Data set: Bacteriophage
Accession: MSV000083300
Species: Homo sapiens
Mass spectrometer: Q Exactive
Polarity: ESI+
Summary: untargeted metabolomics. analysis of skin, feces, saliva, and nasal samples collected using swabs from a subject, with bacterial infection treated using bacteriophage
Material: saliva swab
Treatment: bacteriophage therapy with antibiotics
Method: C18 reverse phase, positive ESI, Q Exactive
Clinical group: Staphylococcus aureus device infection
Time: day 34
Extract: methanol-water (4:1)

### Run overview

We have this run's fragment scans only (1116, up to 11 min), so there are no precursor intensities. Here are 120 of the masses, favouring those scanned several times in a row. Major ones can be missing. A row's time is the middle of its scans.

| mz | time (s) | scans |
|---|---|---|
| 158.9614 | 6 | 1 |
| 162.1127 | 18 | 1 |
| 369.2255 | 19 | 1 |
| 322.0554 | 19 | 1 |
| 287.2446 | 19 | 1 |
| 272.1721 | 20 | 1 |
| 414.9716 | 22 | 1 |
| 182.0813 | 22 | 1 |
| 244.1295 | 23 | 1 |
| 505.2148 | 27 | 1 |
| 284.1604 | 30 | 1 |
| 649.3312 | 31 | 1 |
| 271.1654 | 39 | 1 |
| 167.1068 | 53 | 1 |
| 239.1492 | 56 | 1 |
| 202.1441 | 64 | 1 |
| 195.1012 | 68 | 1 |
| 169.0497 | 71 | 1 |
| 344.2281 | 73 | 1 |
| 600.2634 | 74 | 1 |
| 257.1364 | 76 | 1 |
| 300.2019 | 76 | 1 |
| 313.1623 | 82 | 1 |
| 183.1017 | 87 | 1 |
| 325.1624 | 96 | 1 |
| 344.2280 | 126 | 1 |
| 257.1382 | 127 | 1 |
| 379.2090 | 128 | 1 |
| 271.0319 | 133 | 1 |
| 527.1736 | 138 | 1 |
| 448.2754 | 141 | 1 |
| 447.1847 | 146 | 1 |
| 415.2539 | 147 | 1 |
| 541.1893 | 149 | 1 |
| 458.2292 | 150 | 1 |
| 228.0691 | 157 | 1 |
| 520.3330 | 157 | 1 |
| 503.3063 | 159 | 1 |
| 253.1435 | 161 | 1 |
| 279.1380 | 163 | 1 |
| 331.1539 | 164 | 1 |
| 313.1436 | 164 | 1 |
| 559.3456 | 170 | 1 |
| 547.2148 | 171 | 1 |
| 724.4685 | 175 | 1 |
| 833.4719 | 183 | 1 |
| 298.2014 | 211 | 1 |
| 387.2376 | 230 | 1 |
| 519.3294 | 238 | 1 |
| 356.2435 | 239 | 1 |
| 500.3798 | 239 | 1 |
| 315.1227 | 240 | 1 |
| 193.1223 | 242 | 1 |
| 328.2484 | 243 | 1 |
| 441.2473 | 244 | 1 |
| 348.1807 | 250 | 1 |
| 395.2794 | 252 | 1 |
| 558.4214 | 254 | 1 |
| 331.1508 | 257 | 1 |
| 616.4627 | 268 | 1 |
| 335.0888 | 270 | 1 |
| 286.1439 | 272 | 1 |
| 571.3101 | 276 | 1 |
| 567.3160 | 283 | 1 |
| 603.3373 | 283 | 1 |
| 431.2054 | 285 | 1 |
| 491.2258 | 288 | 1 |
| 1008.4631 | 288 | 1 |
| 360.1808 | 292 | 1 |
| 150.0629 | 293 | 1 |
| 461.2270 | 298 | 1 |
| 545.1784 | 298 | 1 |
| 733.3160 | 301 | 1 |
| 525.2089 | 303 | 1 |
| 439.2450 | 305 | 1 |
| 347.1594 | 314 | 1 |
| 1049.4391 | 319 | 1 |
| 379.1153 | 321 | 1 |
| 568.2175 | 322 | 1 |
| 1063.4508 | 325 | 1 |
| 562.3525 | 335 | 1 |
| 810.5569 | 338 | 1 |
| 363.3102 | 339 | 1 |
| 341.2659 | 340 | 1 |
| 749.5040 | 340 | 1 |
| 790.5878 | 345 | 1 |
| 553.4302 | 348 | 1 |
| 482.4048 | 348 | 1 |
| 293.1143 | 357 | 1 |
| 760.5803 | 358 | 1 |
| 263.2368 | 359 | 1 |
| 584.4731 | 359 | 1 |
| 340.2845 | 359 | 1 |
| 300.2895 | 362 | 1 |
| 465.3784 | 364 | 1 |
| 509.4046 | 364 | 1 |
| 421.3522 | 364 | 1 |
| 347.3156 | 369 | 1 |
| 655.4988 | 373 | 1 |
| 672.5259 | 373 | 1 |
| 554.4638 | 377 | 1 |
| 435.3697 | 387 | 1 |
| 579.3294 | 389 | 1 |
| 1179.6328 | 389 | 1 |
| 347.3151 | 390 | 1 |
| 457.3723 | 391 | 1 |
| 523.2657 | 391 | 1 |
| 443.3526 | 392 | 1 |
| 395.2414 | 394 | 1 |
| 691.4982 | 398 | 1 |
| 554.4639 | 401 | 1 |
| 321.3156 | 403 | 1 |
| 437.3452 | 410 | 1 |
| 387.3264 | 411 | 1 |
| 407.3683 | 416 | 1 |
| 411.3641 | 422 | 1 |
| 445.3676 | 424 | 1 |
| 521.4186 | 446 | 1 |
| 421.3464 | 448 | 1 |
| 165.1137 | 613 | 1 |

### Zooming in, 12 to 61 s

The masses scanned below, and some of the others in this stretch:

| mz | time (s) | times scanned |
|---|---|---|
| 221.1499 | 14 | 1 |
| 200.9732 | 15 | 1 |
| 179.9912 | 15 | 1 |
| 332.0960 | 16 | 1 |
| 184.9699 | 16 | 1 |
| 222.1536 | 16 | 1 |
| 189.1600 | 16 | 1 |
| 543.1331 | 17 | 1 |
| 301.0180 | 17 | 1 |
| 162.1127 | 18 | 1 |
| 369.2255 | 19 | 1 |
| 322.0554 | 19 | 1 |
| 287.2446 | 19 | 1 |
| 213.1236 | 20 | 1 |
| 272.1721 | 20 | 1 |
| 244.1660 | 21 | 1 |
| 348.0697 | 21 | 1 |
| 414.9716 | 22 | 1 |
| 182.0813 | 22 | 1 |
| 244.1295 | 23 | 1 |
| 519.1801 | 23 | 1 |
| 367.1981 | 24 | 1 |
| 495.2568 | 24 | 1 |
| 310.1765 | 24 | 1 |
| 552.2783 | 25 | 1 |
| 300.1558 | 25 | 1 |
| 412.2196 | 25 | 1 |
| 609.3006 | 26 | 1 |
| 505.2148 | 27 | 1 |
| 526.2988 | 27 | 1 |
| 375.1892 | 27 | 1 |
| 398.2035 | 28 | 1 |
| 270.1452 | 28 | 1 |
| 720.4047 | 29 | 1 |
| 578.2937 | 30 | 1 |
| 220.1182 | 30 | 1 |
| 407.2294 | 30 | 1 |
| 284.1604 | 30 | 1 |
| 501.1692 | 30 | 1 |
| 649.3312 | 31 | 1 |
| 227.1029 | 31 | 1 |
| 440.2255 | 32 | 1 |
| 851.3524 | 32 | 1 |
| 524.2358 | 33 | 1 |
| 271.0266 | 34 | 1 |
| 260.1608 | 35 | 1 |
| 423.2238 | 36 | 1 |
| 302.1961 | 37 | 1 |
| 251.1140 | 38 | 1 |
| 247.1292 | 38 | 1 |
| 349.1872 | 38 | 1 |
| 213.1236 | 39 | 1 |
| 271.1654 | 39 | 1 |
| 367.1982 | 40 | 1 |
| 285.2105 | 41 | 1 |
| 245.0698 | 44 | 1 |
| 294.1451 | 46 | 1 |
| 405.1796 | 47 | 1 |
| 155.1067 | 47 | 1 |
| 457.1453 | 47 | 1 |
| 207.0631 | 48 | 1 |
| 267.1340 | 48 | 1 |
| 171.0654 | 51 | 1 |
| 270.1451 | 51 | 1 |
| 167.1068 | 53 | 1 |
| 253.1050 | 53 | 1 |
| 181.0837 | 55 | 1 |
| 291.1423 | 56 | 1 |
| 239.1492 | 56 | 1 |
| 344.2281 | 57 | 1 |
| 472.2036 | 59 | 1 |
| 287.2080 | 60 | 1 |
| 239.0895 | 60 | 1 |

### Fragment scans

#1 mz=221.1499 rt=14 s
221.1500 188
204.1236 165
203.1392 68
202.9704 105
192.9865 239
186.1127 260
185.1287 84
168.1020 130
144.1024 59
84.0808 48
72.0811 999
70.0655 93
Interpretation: C9H21N2O4+; most likely C9H20N2O4 as [M+H]+. No structure assigned. Confidence 0.96. Class: Organooxygen compounds.
Chance of each structure for C9H20N2O4 [M+H]+: 18% NCCCCNCC(=O)C(O)C(O)CO (in silico); 3% 2-(4-aminobutylamino)oxane-3,4,5-triol, NCCCCNC1OCC(O)C(O)C1O; 79% something else
Fragment ions: 70.0655 C4H8N+; 72.0811 C4H10N+; 84.0808 C5H10N+; 144.1024 C7H14NO2+ loss of C2H7NO2; 168.1020 C9H14NO2+ loss of 2 H2O + NH3; 185.1287 C9H17N2O2+ loss of 2 H2O; 186.1127 C9H16NO3+ loss of H2O + NH3; 203.1392 C9H19N2O3+ loss of H2O; 204.1236 C9H18NO4+ loss of NH3; 221.1500 C9H21N2O4+ (precursor)

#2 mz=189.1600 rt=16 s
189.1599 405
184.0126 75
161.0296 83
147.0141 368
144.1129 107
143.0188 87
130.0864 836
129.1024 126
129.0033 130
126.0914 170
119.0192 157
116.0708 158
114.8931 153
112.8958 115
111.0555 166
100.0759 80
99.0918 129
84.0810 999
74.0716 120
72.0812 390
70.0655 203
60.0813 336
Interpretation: The ion is C9H21N2O2+. Confidence 1.00. Class: Carboxylic acids and derivatives.
Fragment ions: 60.0813 C3H10N+; 70.0655 C4H8N+; 72.0812 C4H10N+; 84.0810 C5H10N+; 99.0918 C5H11N2+ loss of C4H10O2; 100.0759 C5H10NO+ loss of C4H11NO; 116.0708 C5H10NO2+ loss of C4H11N; 126.0914 C7H12NO+; 129.1024 C6H13N2O+ loss of C3H8O; 130.0864 C6H12NO2+ loss of C3H9N; 189.1599 C9H21N2O2+ (precursor)

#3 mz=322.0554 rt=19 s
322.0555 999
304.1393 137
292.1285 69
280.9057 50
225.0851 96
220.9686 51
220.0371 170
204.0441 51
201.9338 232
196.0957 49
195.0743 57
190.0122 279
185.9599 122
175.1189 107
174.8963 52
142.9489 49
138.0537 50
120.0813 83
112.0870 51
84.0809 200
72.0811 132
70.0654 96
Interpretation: Likely inorganic or metal-containing ion. This scan alone may not settle the call. Confidence 0.78.

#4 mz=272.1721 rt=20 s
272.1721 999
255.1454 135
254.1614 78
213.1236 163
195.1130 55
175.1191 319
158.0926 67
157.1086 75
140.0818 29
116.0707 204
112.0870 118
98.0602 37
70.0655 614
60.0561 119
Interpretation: C11H22N5O3+; most likely C11H21N5O3 as [M+H]+. No structure assigned. Confidence 0.97. Class: Carboxylic acids and derivatives.
Chance of each structure for C11H21N5O3 [M+H]+: 40% NC(N)=NCCCC(N)C(=O)N1CCCC1C(=O)O; 7% Prolylarginine, N=C(N)NCCCC(NC(=O)C1CCCN1)C(=O)O; 53% something else
Fragment ions: 70.0655 C4H8N+; 98.0602 C5H8NO+; 112.0870 C5H10N3+; 116.0707 C5H10NO2+; 140.0818 C6H10N3O+; 157.1086 C6H13N4O+; 158.0926 C6H12N3O2+; 175.1191 C6H15N4O2+ loss of C5H7NO; 195.1130 C10H15N2O2+ loss of CH7N3O; 213.1236 C10H17N2O3+ loss of CH5N3; 254.1614 C11H20N5O2+ loss of H2O; 255.1454 C11H19N4O3+ loss of NH3; 272.1721 C11H22N5O3+ (precursor)

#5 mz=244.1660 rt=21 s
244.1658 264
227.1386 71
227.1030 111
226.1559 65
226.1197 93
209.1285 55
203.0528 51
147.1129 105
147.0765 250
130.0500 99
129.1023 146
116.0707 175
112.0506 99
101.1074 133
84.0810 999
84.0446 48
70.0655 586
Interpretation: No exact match. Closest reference: Lysyl-Isoleucine, CCC(C)C(NC(=O)C(N)CCCCN)C(=O)O ([M+H]+ 260.1969), shifted by -16.0313 (-CH4). Likely C11H21N3O3, observed as [M+H]+. The scaffold is a hypothesis.
Fragment ions: 70.0655 C4H8N+; 84.0446 C4H6NO+; 84.0810 C5H10N+; 101.1074 C5H13N2+; 116.0707 C5H10NO2+; 129.1023 C6H13N2O+; 130.0500 C5H8NO3+; 147.0765 C5H11N2O3+ loss of C6H11N; 147.1129 C6H15N2O2+ loss of C5H7NO; 226.1559 C11H20N3O2+ loss of H2O; 227.1386 C11H19N2O3+ loss of NH3; 244.1658 C11H22N3O3+ (precursor)

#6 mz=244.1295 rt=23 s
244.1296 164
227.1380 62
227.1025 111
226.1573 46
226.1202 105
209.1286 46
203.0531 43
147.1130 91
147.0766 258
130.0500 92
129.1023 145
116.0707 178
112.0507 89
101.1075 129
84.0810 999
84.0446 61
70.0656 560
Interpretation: The ion is C10H18N3O4+. Confidence 1.00. Class: Carboxylic acids and derivatives.
Fragment ions: 70.0656 C4H8N+; 84.0446 C4H6NO+; 84.0810 C5H10N+; 101.1075 C5H13N2+; 112.0507 C4H6N3O+; 116.0707 C5H10NO2+; 129.1023 C6H13N2O+; 130.0500 C5H8NO3+; 147.0766 C5H11N2O3+ loss of C5H7NO; 147.1130 C6H15N2O2+ loss of C4H3NO2; 227.1025 C10H15N2O4+ loss of NH3; 244.1296 C10H18N3O4+ (precursor)

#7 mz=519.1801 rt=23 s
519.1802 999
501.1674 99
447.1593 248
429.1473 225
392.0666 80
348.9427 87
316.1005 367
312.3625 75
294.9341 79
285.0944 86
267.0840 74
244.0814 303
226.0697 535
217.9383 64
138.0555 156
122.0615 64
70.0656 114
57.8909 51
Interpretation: [M+Na]+ of C19H32N2O13, probably (NAG)(NAM)-None, CC(=O)NC1C(OC2C(CO)OC(O)C(NC(C)=O)C2OC(C)C(=O)O)OC(CO)C(O)C1O. Confidence 0.71. Class: Organooxygen compounds.
Chance of each structure for C19H32N2O13 [M+Na]+: 71% (NAG)(NAM)-None, CC(=O)NC1C(OC2C(CO)OC(O)C(NC(C)=O)C2OC(C)C(=O)O)OC(CO)C(O)C1O; 10% CC(=O)NC(C=O)C(OC(C)C(=O)O)C(OC1OC(CO)C(O)C(O)C1NC(C)=O)C(O)CO; 3% beta-MurNAc-(1->4)-GlcpNAc, CC(=O)NC1C(O)OC(CO)C(OC2OC(CO)C(O)C(OC(C)C(=O)O)C2NC(C)=O)C1O; 16% something else
Fragment ions: 70.0656 C4H8N+; 138.0555 C7H8NO2+; 226.0697 C8H13NNaO5+; 244.0814 C10H14NO6+; 267.0840 C11H16NaO6+; 316.1005 C11H19NNaO8+; 392.0666 C11H17N2NaO12+•; 429.1473 C16H26N2NaO10+ loss of C3H6O3; 501.1674 C19H30N2NaO12+ loss of H2O; 519.1802 C19H32N2NaO13+ (precursor)

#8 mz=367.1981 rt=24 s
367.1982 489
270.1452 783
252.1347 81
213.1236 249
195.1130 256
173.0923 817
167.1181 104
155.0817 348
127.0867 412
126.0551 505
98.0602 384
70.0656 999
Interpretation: C17H27N4O5+; most likely C17H26N4O5 as [M+H]+. No structure assigned. Confidence 1.00. Class: Polypeptides.
Chance of each structure for C17H26N4O5 [M+H]+: 9% O=C(O)CNC(=O)C1CCCN1C(=O)C1CCCN1C(=O)C1CCCN1 (in silico); 7% O=C(O)C1CCCN1C(=O)CNC(=O)C1CCCN1C(=O)C1CCCN1 (in silico); 84% something else
Fragment ions: 70.0656 C4H8N+; 98.0602 C5H8NO+; 126.0551 C6H8NO2+; 127.0867 C6H11N2O+; 155.0817 C7H11N2O2+; 167.1181 C9H15N2O+; 173.0923 C7H13N2O3+; 195.1130 C10H15N2O2+; 213.1236 C10H17N2O3+; 252.1347 C12H18N3O3+; 270.1452 C12H20N3O4+ loss of C5H7NO; 367.1982 C17H27N4O5+ (precursor)

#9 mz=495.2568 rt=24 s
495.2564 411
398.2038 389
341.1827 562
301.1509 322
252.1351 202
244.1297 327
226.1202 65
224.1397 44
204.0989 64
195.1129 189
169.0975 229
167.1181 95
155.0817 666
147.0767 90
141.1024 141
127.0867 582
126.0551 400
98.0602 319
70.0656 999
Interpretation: C22H35N6O7+; most likely C22H34N6O7 as [M+H]+. No structure assigned. Confidence 0.93. Class: Polypeptides.
Chance of each structure for C22H34N6O7 [M+H]+: 23% NCC(=O)N1CCCC1C(=O)N1CCCC1C(=O)N1CCCC1C(=O)NC(CCC(N)=O)C(=O)O (in silico); 77% something else
Fragment ions: 70.0656 C4H8N+; 98.0602 C5H8NO+; 126.0551 C6H8NO2+; 127.0867 C6H11N2O+; 141.1024 C7H13N2O+; 147.0767 C5H11N2O3+; 155.0817 C7H11N2O2+; 167.1181 C9H15N2O+; 169.0975 C8H13N2O2+; 195.1129 C10H15N2O2+; 204.0989 C7H14N3O4+; 224.1397 C11H18N3O2+; 244.1297 C10H18N3O4+; 252.1351 C12H18N3O3+; 301.1509 C12H21N4O5+; 341.1827 C15H25N4O5+; 398.2038 C17H28N5O6+ loss of C5H7NO; 495.2564 C22H35N6O7+ (precursor)

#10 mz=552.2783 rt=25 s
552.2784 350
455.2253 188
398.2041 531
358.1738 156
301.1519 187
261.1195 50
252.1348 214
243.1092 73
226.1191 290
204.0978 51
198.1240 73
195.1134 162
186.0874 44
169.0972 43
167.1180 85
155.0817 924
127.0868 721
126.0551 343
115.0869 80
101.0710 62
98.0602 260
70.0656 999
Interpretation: C24H38N7O8+; most likely C24H37N7O8 as [M+H]+. No structure assigned. Confidence 0.93. Class: Polypeptides.
Chance of each structure for C24H37N7O8 [M+H]+: 22% NCC(=O)N1CCCC1C(=O)N1CCCC1C(=O)N1CCCC1C(=O)NC(CCC(N)=O)C(=O)NCC(=O)O (in silico); 78% something else
Fragment ions: 70.0656 C4H8N+; 98.0602 C5H8NO+; 101.0710 C4H9N2O+; 115.0869 C5H11N2O+; 126.0551 C6H8NO2+; 127.0868 C6H11N2O+; 155.0817 C7H11N2O2+; 167.1180 C9H15N2O+; 169.0972 C8H13N2O2+; 186.0874 C7H12N3O3+; 195.1134 C10H15N2O2+; 198.1240 C9H16N3O2+; 204.0978 C7H14N3O4+; 226.1191 C10H16N3O3+; 243.1092 C9H15N4O4+; 252.1348 C12H18N3O3+; 261.1195 C9H17N4O5+; 301.1519 C12H21N4O5+; 398.2041 C17H28N5O6+; 455.2253 C19H31N6O7+ loss of C5H7NO; 552.2784 C24H38N7O8+ (precursor)

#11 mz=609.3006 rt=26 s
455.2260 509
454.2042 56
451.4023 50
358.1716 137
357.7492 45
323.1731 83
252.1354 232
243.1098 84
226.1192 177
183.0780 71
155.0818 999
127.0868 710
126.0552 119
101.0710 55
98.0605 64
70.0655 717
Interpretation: C26H41N8O9+; most likely C26H40N8O9 as [M+H]+. No structure assigned. Confidence 0.97. Class: Polypeptides.
Chance of each structure for C26H40N8O9 [M+H]+: 20% NCC(=O)N1CCCC1C(=O)N1CCCC1C(=O)N1CCCC1C(=O)NC(CCC(N)=O)C(=O)NCC(=O)NCC(=O)O (in silico); 80% something else
Fragment ions: 70.0655 C4H8N+; 98.0605 C5H8NO+; 101.0710 C4H9N2O+; 126.0552 C6H8NO2+; 127.0868 C6H11N2O+; 155.0818 C7H11N2O2+; 226.1192 C10H16N3O3+; 252.1354 C12H18N3O3+; 358.1716 C14H24N5O6+; 454.2042 C18H28N7O7+

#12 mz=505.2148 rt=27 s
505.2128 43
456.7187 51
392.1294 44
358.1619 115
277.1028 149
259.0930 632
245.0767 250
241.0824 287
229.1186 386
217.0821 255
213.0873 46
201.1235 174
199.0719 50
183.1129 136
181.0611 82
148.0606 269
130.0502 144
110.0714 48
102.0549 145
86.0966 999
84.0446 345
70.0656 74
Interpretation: C20H33N4O11+; most likely C20H32N4O11 as [M+H]+. No structure assigned. Confidence 1.00. Class: Polypeptides.
Chance of each structure for C20H32N4O11 [M+H]+: 15% CCC(C)C(N)C(=O)NC(CC(=O)O)C(=O)NC(CCC(=O)O)C(=O)NC(CCC(=O)O)C(=O)O (in silico); 85% something else
Fragment ions: 70.0656 C4H8N+; 84.0446 C4H6NO+; 86.0966 C5H12N+; 102.0549 C4H8NO2+; 110.0714 C5H8N3+; 130.0502 C5H8NO3+; 148.0606 C5H10NO4+; 181.0611 C8H9N2O3+; 183.1129 C9H15N2O2+; 199.0719 C8H11N2O4+; 201.1235 C9H17N2O3+; 213.0873 C9H13N2O4+; 217.0821 C8H13N2O5+; 229.1186 C10H17N2O4+; 241.0824 C10H13N2O5+; 245.0767 C9H13N2O6+; 259.0930 C10H15N2O6+; 277.1028 C10H17N2O7+; 358.1619 C15H24N3O7+; 392.1294 C14H22N3O10+; 505.2128 C20H33N4O11+ (precursor)

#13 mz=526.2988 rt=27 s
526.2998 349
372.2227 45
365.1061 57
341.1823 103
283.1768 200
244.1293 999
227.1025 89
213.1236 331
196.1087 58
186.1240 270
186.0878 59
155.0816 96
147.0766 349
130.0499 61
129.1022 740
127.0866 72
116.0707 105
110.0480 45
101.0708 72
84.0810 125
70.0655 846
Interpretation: C23H40N7O7+; most likely C23H39N7O7 as [M+H]+. No structure assigned. Confidence 0.98. Class: Polypeptides.
Chance of each structure for C23H39N7O7 [M+H]+: 17% NCCCCC(NC(=O)CNC(=O)C1CCCN1)C(=O)N1CCCC1C(=O)NC(CCC(N)=O)C(=O)O (in silico); 3% NCCCCC(NC(=O)C1CCCN1C(=O)CN)C(=O)N1CCCC1C(=O)NC(CCC(N)=O)C(=O)O (in silico); 80% something else
Fragment ions: 70.0655 C4H8N+; 84.0810 C5H10N+; 101.0708 C4H9N2O+; 116.0707 C5H10NO2+; 127.0866 C6H11N2O+; 129.1022 C6H13N2O+; 130.0499 C5H8NO3+; 147.0766 C5H11N2O3+; 155.0816 C7H11N2O2+; 186.0878 C7H12N3O3+; 186.1240 C8H16N3O2+; 196.1087 C9H14N3O2+; 213.1236 C10H17N2O3+; 227.1025 C10H15N2O4+; 244.1293 C10H18N3O4+; 283.1768 C13H23N4O3+; 341.1823 C15H25N4O5+; 372.2227 C16H30N5O5+; 526.2998 C23H40N7O7+ (precursor)

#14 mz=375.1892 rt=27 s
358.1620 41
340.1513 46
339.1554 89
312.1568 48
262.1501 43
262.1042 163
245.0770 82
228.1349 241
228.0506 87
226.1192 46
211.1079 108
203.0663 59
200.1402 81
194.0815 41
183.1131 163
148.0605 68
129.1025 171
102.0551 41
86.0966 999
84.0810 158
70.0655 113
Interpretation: C15H27N4O7+; most likely C15H26N4O7 as [M+H]+. No structure assigned. Confidence 0.90.
Fragment ions: 70.0655 C4H8N+; 84.0810 C5H10N+; 86.0966 C5H12N+; 102.0551 C4H8NO2+; 129.1025 C6H13N2O+; 148.0605 C5H10NO4+; 183.1131 C9H15N2O2+; 194.0815 C10H12NO3+; 200.1402 C9H18N3O2+; 203.0663 C7H11N2O5+; 211.1079 C10H15N2O3+; 226.1192 C10H16N3O3+; 228.0506 C9H10NO6+; 228.1349 C10H18N3O3+; 245.0770 C9H13N2O6+; 262.1042 C9H16N3O6+; 312.1568 C14H22N3O5+ loss of CH5NO2; 340.1513 C15H22N3O6+ loss of H2O + NH3; 358.1620 C15H24N3O7+ loss of NH3

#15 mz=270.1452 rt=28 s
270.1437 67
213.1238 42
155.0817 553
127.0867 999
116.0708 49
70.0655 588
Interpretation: The ion is C12H20N3O4+. Confidence 1.00. Class: Polypeptides.
Fragment ions: 70.0655 C4H8N+; 116.0708 C5H10NO2+; 127.0867 C6H11N2O+; 155.0817 C7H11N2O2+; 213.1238 C10H17N2O3+ loss of C2H3NO; 270.1437 C12H20N3O4+ (precursor)

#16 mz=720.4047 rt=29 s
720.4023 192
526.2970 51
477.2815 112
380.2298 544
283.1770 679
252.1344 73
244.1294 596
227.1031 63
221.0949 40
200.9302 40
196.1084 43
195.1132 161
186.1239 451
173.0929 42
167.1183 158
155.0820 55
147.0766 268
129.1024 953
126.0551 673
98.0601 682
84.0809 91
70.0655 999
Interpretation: C33H54N9O9+; most likely C33H53N9O9 as [M+H]+. No structure assigned. Confidence 0.99. Class: Polypeptides.
Chance of each structure for C33H53N9O9 [M+H]+: 19% NCCCCC(NC(=O)CNC(=O)C1CCCN1C(=O)C1CCCN1C(=O)C1CCCN1)C(=O)N1CCCC1C(=O)NC(CCC(N)=O)C(=O)O (in silico); 81% something else
Fragment ions: 70.0655 C4H8N+; 84.0809 C5H10N+; 98.0601 C5H8NO+; 126.0551 C6H8NO2+; 129.1024 C6H13N2O+; 147.0766 C5H11N2O3+; 155.0820 C7H11N2O2+; 167.1183 C9H15N2O+; 173.0929 C7H13N2O3+; 186.1239 C8H16N3O2+; 195.1132 C10H15N2O2+; 196.1084 C9H14N3O2+; 244.1294 C10H18N3O4+; 252.1344 C12H18N3O3+; 283.1770 C13H23N4O3+; 720.4023 C33H54N9O9+ (precursor)

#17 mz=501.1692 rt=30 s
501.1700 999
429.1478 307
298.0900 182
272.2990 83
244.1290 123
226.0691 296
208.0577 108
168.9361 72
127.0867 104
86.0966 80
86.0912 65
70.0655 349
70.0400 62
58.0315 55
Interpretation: The ion is C19H30N2NaO12+. This ion alone may not settle the call. Confidence 0.97.
Fragment ions: 70.0655 C4H8N+; 86.0966 C5H12N+; 127.0867 C6H11N2O+; 208.0577 C8H11NNaO4+; 226.0691 C8H13NNaO5+; 298.0900 C11H17NNaO7+; 429.1478 C16H26N2NaO10+ loss of C3H4O2; 501.1700 C19H30N2NaO12+ (precursor)

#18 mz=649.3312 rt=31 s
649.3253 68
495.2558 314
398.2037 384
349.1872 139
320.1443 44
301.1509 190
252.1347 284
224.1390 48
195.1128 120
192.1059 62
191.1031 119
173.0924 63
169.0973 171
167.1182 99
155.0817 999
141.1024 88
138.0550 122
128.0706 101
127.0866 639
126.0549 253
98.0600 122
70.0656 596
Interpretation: C29H45N8O9+; most likely C29H44N8O9 as [M+H]+. No structure assigned. Confidence 0.93. Class: Polypeptides.
Fragment ions: 70.0656 C4H8N+; 98.0600 C5H8NO+; 126.0549 C6H8NO2+; 127.0866 C6H11N2O+; 128.0706 C6H10NO2+; 138.0550 C7H8NO2+; 141.1024 C7H13N2O+; 155.0817 C7H11N2O2+; 167.1182 C9H15N2O+; 169.0973 C8H13N2O2+; 173.0924 C7H13N2O3+; 195.1128 C10H15N2O2+; 224.1390 C11H18N3O2+; 252.1347 C12H18N3O3+; 398.2037 C17H28N5O6+; 495.2558 C22H35N6O7+; 649.3253 C29H45N8O9+ (precursor)

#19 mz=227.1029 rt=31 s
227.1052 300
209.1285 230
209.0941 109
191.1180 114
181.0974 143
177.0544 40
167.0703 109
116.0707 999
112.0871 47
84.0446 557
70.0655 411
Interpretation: PyroGlu-Pro, C10H14N2O4, [M+H]+, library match (level 2). SMILES O=C1CCC(C(=O)N2CCCC2C(=O)O)N1 A positional isomer or stereoisomer could give the same spectrum. (Carboxylic acids and derivatives).
Fragment ions: 70.0655 C4H8N+ pyrrolinium (proline/pyrrolidine immonium); 84.0446 C4H6NO+ from *C1CCC(=O)N1; 116.0707 C5H10NO2+; 181.0974 C9H13N2O2+ loss of CH2O2; 227.1052 C10H15N2O4+ (precursor)

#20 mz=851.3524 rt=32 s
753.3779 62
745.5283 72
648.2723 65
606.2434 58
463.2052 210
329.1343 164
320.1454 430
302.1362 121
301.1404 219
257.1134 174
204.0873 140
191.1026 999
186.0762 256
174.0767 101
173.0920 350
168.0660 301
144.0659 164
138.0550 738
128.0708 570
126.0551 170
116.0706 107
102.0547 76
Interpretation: C34H55N6O19+; most likely C34H54N6O19 as [M+H]+. No structure assigned. Confidence 0.94. Class: Carboxylic acids and derivatives.
Chance of each structure for C34H54N6O19 [M+H]+: 6% (NAG)(anNAM)-Aem, CC(=O)NC1C(OC2C3COC(O3)C(NC(C)=O)C2OC(C)C(=O)NC(C)C(=O)NC(CCC(=O)NC(CCCC(N)C(=O)O)C(=O)O)C(=O)O)OC(CO)C(O)C1O; 5% CC(=O)NC1C(OC2C3COC(O3)C(NC(C)=O)C2OC(C)C(=O)NC(C)C(=O)NC(CCC(=O)O)C(=O)NC(CCCC(N)C(=O)O)C(=O)O)OC(CO)C(O)C1O; 89% something else
Fragment ions: 102.0547 C4H8NO2+; 116.0706 C5H10NO2+; 126.0551 C6H8NO2+; 128.0708 C6H10NO2+; 138.0550 C7H8NO2+; 144.0659 C6H10NO3+; 168.0660 C8H10NO3+; 173.0920 C7H13N2O3+; 186.0762 C8H12NO4+; 191.1026 C7H15N2O4+; 257.1134 C11H17N2O5+; 320.1454 C12H22N3O7+; 648.2723 C26H42N5O14+

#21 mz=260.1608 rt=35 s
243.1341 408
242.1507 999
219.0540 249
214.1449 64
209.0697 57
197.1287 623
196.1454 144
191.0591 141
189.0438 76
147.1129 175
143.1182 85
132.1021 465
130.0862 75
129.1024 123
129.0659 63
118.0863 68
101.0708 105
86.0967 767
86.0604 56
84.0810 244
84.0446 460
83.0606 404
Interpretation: C11H22N3O4+; most likely C11H21N3O4 as [M+H]+. No structure assigned. Confidence 0.95. Class: Carboxylic acids and derivatives.
Chance of each structure for C11H21N3O4 [M+H]+: 10% Gln-Ile, CCC(C)C(NC(=O)C(N)CCC(N)=O)C(=O)O; 6% Gln-Leu, CC(C)CC(NC(=O)C(N)CCC(N)=O)C(=O)O; 84% something else
Fragment ions: 83.0606 C4H7N2+; 84.0446 C4H6NO+; 84.0810 C5H10N+; 86.0604 C4H8NO+; 86.0967 C5H12N+; 101.0708 C4H9N2O+; 118.0863 C5H12NO2+; 129.0659 C5H9N2O2+; 129.1024 C6H13N2O+; 130.0862 C6H12NO2+; 132.1021 C6H14NO2+; 143.1182 C7H15N2O+; 147.1129 C6H15N2O2+; 196.1454 C10H18N3O+ loss of CH2O2 + H2O; 197.1287 C10H17N2O2+ loss of CH5NO2; 242.1507 C11H20N3O3+ loss of H2O; 243.1341 C11H19N2O4+ loss of NH3

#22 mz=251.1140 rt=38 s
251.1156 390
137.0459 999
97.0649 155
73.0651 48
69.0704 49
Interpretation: C11H15N4O3+; most likely C11H14N4O3 as [M+H]+. No structure assigned. Confidence 0.93.
Chance of each structure for C11H14N4O3 [M+H]+: 18% O=C(O)CCCCCn1cnc2c(=O)[nH]cnc21 (in silico); 6% Aristeromycin M, CC1CC(n2cnc3c(=O)[nH]cnc32)C(O)C1O; 76% something else
Fragment ions: 69.0704 C5H9+; 73.0651 C4H9O+; 97.0649 C6H9O+; 137.0459 C5H5N4O+; 251.1156 C11H15N4O3+ (precursor)

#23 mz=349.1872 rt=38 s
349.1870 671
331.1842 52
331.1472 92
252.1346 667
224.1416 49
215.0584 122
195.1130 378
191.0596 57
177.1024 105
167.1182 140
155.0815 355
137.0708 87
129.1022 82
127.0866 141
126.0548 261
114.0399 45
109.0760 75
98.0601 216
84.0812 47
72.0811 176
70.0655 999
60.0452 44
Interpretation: C17H25N4O4+; most likely C17H24N4O4 as [M+H]+. No structure assigned. Confidence 0.94.
Chance of each structure: 14% O=C1NCC(=O)N2CCCC2C(=O)N2CCCC2C(=O)N2CCCC12 as [M+H]+ (in silico); 4% O=C(O)C1CCCN1C(=O)CNC(=O)C1CCCN1C(=O)C1CCCN1 as [M+H-H2O]+ (in silico); 82% something else
Fragment ions: 60.0452 C2H6NO+; 70.0655 C4H8N+; 72.0811 C4H10N+; 84.0812 C5H10N+; 98.0601 C5H8NO+; 109.0760 C6H9N2+; 126.0548 C6H8NO2+; 127.0866 C6H11N2O+; 129.1022 C6H13N2O+; 137.0708 C7H9N2O+; 155.0815 C7H11N2O2+; 167.1182 C9H15N2O+; 177.1024 C10H13N2O+; 191.0596 C13H7N2+; 195.1130 C10H15N2O2+; 215.0584 C12H9NO3+•; 252.1346 C12H18N3O3+ loss of C5H7NO; 349.1870 C17H25N4O4+ (precursor)

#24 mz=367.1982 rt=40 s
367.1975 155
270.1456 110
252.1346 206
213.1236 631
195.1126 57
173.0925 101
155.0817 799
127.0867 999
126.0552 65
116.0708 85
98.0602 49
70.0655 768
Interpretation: [M+H]+ of C17H26N4O5; a weak lead is NCC(=O)N1CCCC1C(=O)N1CCCC1C(=O)N1CCCC1C(=O)O or something close to it. Confidence 0.65. Class: Polypeptides.
Fragment ions: 70.0655 C4H8N+; 98.0602 C5H8NO+; 116.0708 C5H10NO2+; 126.0552 C6H8NO2+; 127.0867 C6H11N2O+; 155.0817 C7H11N2O2+; 173.0925 C7H13N2O3+; 195.1126 C10H15N2O2+; 213.1236 C10H17N2O3+; 252.1346 C12H18N3O3+; 270.1456 C12H20N3O4+ loss of C5H7NO; 367.1975 C17H27N4O5+ (precursor)

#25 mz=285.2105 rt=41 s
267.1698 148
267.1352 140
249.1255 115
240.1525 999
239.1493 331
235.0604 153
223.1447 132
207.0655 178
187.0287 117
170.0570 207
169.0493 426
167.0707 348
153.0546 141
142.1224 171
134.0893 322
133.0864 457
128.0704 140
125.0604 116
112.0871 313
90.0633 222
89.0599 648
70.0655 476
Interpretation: Tentative composition C12H30NO6+. What was isolated is the M+1 isotope of that ion.

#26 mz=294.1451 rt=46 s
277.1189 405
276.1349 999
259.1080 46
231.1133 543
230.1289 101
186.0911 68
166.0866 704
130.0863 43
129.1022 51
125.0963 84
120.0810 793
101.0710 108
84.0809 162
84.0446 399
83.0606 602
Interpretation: [M+H]+ of C14H19N3O4; a weak lead is Gln-Phe, NC(=O)CCC(N)C(=O)NC(Cc1ccccc1)C(=O)O or something close to it. Confidence 0.69. Class: Carboxylic acids and derivatives.
Fragment ions: 83.0606 C4H7N2+; 84.0446 C4H6NO+; 84.0809 C5H10N+; 101.0710 C4H9N2O+; 120.0810 C8H10N+; 125.0963 C8H13O+; 129.1022 C6H13N2O+; 130.0863 C6H12NO2+; 166.0866 C9H12NO2+; 186.0911 C12H12NO+; 230.1289 C13H16N3O+ loss of CH2O2 + H2O; 231.1133 C13H15N2O2+ loss of CH5NO2; 259.1080 C14H15N2O3+ loss of H2O + NH3; 276.1349 C14H18N3O3+ loss of H2O; 277.1189 C14H17N2O4+ loss of NH3

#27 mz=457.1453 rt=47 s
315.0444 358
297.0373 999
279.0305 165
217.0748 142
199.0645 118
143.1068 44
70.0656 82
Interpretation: Low-mass fragments fit 70.0656 C4H8N+. No confident formula. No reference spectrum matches.

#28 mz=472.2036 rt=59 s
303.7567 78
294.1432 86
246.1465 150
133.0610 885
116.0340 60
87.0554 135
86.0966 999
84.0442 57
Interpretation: Tentative composition C19H30N5O9+. Confidence 0.61.
Chance of each structure for C19H29N5O9 [M+H]+: 15% CC(C)CC(NC(=O)C(CC(=O)O)NC(=O)C1CCC(=O)N1)C(=O)NC(CC(N)=O)C(=O)O (in silico); 85% something else
Fragment ions: 84.0442 C4H6NO+; 86.0966 C5H12N+; 87.0554 C3H7N2O+; 116.0340 C4H6NO3+; 133.0610 C4H9N2O3+

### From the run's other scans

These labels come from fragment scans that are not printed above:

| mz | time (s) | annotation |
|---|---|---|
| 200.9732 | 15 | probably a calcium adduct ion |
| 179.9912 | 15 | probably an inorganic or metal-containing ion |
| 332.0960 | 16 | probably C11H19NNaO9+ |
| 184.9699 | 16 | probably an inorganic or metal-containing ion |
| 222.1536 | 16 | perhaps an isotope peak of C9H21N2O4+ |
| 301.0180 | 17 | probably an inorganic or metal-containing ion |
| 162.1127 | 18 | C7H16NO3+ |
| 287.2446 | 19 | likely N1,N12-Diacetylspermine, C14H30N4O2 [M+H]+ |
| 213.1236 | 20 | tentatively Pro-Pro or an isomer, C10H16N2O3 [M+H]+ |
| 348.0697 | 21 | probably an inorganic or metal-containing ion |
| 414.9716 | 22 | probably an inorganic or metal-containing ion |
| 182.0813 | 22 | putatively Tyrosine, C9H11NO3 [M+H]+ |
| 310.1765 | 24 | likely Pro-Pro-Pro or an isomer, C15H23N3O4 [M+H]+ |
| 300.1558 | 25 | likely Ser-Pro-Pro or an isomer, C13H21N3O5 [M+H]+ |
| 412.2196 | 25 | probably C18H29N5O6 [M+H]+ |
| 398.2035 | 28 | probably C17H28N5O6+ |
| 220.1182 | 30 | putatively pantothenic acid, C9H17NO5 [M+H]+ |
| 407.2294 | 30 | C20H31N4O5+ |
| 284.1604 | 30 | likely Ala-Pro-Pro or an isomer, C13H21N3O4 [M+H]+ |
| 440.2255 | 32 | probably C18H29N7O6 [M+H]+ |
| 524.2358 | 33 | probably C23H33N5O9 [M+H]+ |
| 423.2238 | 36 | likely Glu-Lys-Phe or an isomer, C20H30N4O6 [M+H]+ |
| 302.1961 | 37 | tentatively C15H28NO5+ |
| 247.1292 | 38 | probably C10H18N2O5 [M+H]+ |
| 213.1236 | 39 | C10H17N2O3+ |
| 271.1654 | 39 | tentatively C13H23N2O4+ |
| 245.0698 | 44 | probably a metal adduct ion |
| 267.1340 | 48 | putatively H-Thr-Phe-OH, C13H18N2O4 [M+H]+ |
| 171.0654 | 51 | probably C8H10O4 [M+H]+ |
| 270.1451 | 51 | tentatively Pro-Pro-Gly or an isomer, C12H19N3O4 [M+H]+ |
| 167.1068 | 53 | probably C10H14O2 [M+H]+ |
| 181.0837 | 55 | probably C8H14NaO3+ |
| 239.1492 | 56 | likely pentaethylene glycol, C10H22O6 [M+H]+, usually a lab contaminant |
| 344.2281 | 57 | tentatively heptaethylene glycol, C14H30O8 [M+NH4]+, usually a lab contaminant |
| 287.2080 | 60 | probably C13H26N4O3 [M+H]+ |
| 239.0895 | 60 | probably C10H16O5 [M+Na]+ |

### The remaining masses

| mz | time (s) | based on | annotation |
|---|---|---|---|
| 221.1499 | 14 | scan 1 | probably C9H20N2O4 [M+H]+ |
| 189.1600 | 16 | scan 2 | C9H21N2O2+ |
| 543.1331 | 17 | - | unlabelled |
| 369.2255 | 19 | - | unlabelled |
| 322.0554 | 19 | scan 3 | probably an inorganic or metal-containing ion |
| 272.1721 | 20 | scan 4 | probably C11H21N5O3 [M+H]+ |
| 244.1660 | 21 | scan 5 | probably C11H21N3O3 [M+H]+ |
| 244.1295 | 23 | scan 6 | C10H18N3O4+ |
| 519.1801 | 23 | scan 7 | likely (NAG)(NAM)-None, C19H32N2O13 [M+Na]+ |
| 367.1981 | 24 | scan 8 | probably C17H26N4O5 [M+H]+ |
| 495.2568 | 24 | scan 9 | probably C22H34N6O7 [M+H]+ |
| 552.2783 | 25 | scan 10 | probably C24H37N7O8 [M+H]+ |
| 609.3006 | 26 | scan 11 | probably C26H40N8O9 [M+H]+ |
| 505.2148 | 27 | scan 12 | probably C20H32N4O11 [M+H]+ |
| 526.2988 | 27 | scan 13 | probably C23H39N7O7 [M+H]+ |
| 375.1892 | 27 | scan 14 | probably C15H26N4O7 [M+H]+ |
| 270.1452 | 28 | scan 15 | C12H20N3O4+ |
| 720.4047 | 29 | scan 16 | probably C33H53N9O9 [M+H]+ |
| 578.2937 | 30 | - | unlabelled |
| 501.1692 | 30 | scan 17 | probably C19H30N2NaO12+ |
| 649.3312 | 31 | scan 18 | probably C29H44N8O9 [M+H]+ |
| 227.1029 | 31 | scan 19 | putatively PyroGlu-Pro, C10H14N2O4 [M+H]+ |
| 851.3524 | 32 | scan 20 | probably C34H54N6O19 [M+H]+ |
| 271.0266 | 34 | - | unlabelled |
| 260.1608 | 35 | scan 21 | probably C11H21N3O4 [M+H]+ |
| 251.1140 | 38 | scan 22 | probably C11H14N4O3 [M+H]+ |
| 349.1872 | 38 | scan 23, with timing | probably [M+H-H2O]+ of the molecule that gives 367.1982 (tentatively NCC(=O)N1CCCC1C(=O)N1CCCC1C(=O)N1CCCC1C(=O)O or an isomer) |
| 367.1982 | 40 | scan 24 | tentatively NCC(=O)N1CCCC1C(=O)N1CCCC1C(=O)N1CCCC1C(=O)O or an isomer, C17H26N4O5 [M+H]+ |
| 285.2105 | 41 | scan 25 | perhaps an isotope peak of C12H30NO6+ |
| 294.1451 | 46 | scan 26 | tentatively Gln-Phe or an isomer, C14H19N3O4 [M+H]+ |
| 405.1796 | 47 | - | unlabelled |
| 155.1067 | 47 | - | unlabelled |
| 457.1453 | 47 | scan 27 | unlabelled |
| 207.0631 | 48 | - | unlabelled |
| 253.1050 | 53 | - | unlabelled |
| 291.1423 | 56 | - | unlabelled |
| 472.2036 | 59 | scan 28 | tentatively C19H30N5O9+ |

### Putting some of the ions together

- At 40 s, 2 masses probably come from one molecule, tentatively NCC(=O)N1CCCC1C(=O)N1CCCC1C(=O)N1CCCC1C(=O)O or an isomer (C17H26N4O5): 367.1982 [M+H]+ and 349.1872 [M+H-H2O]+.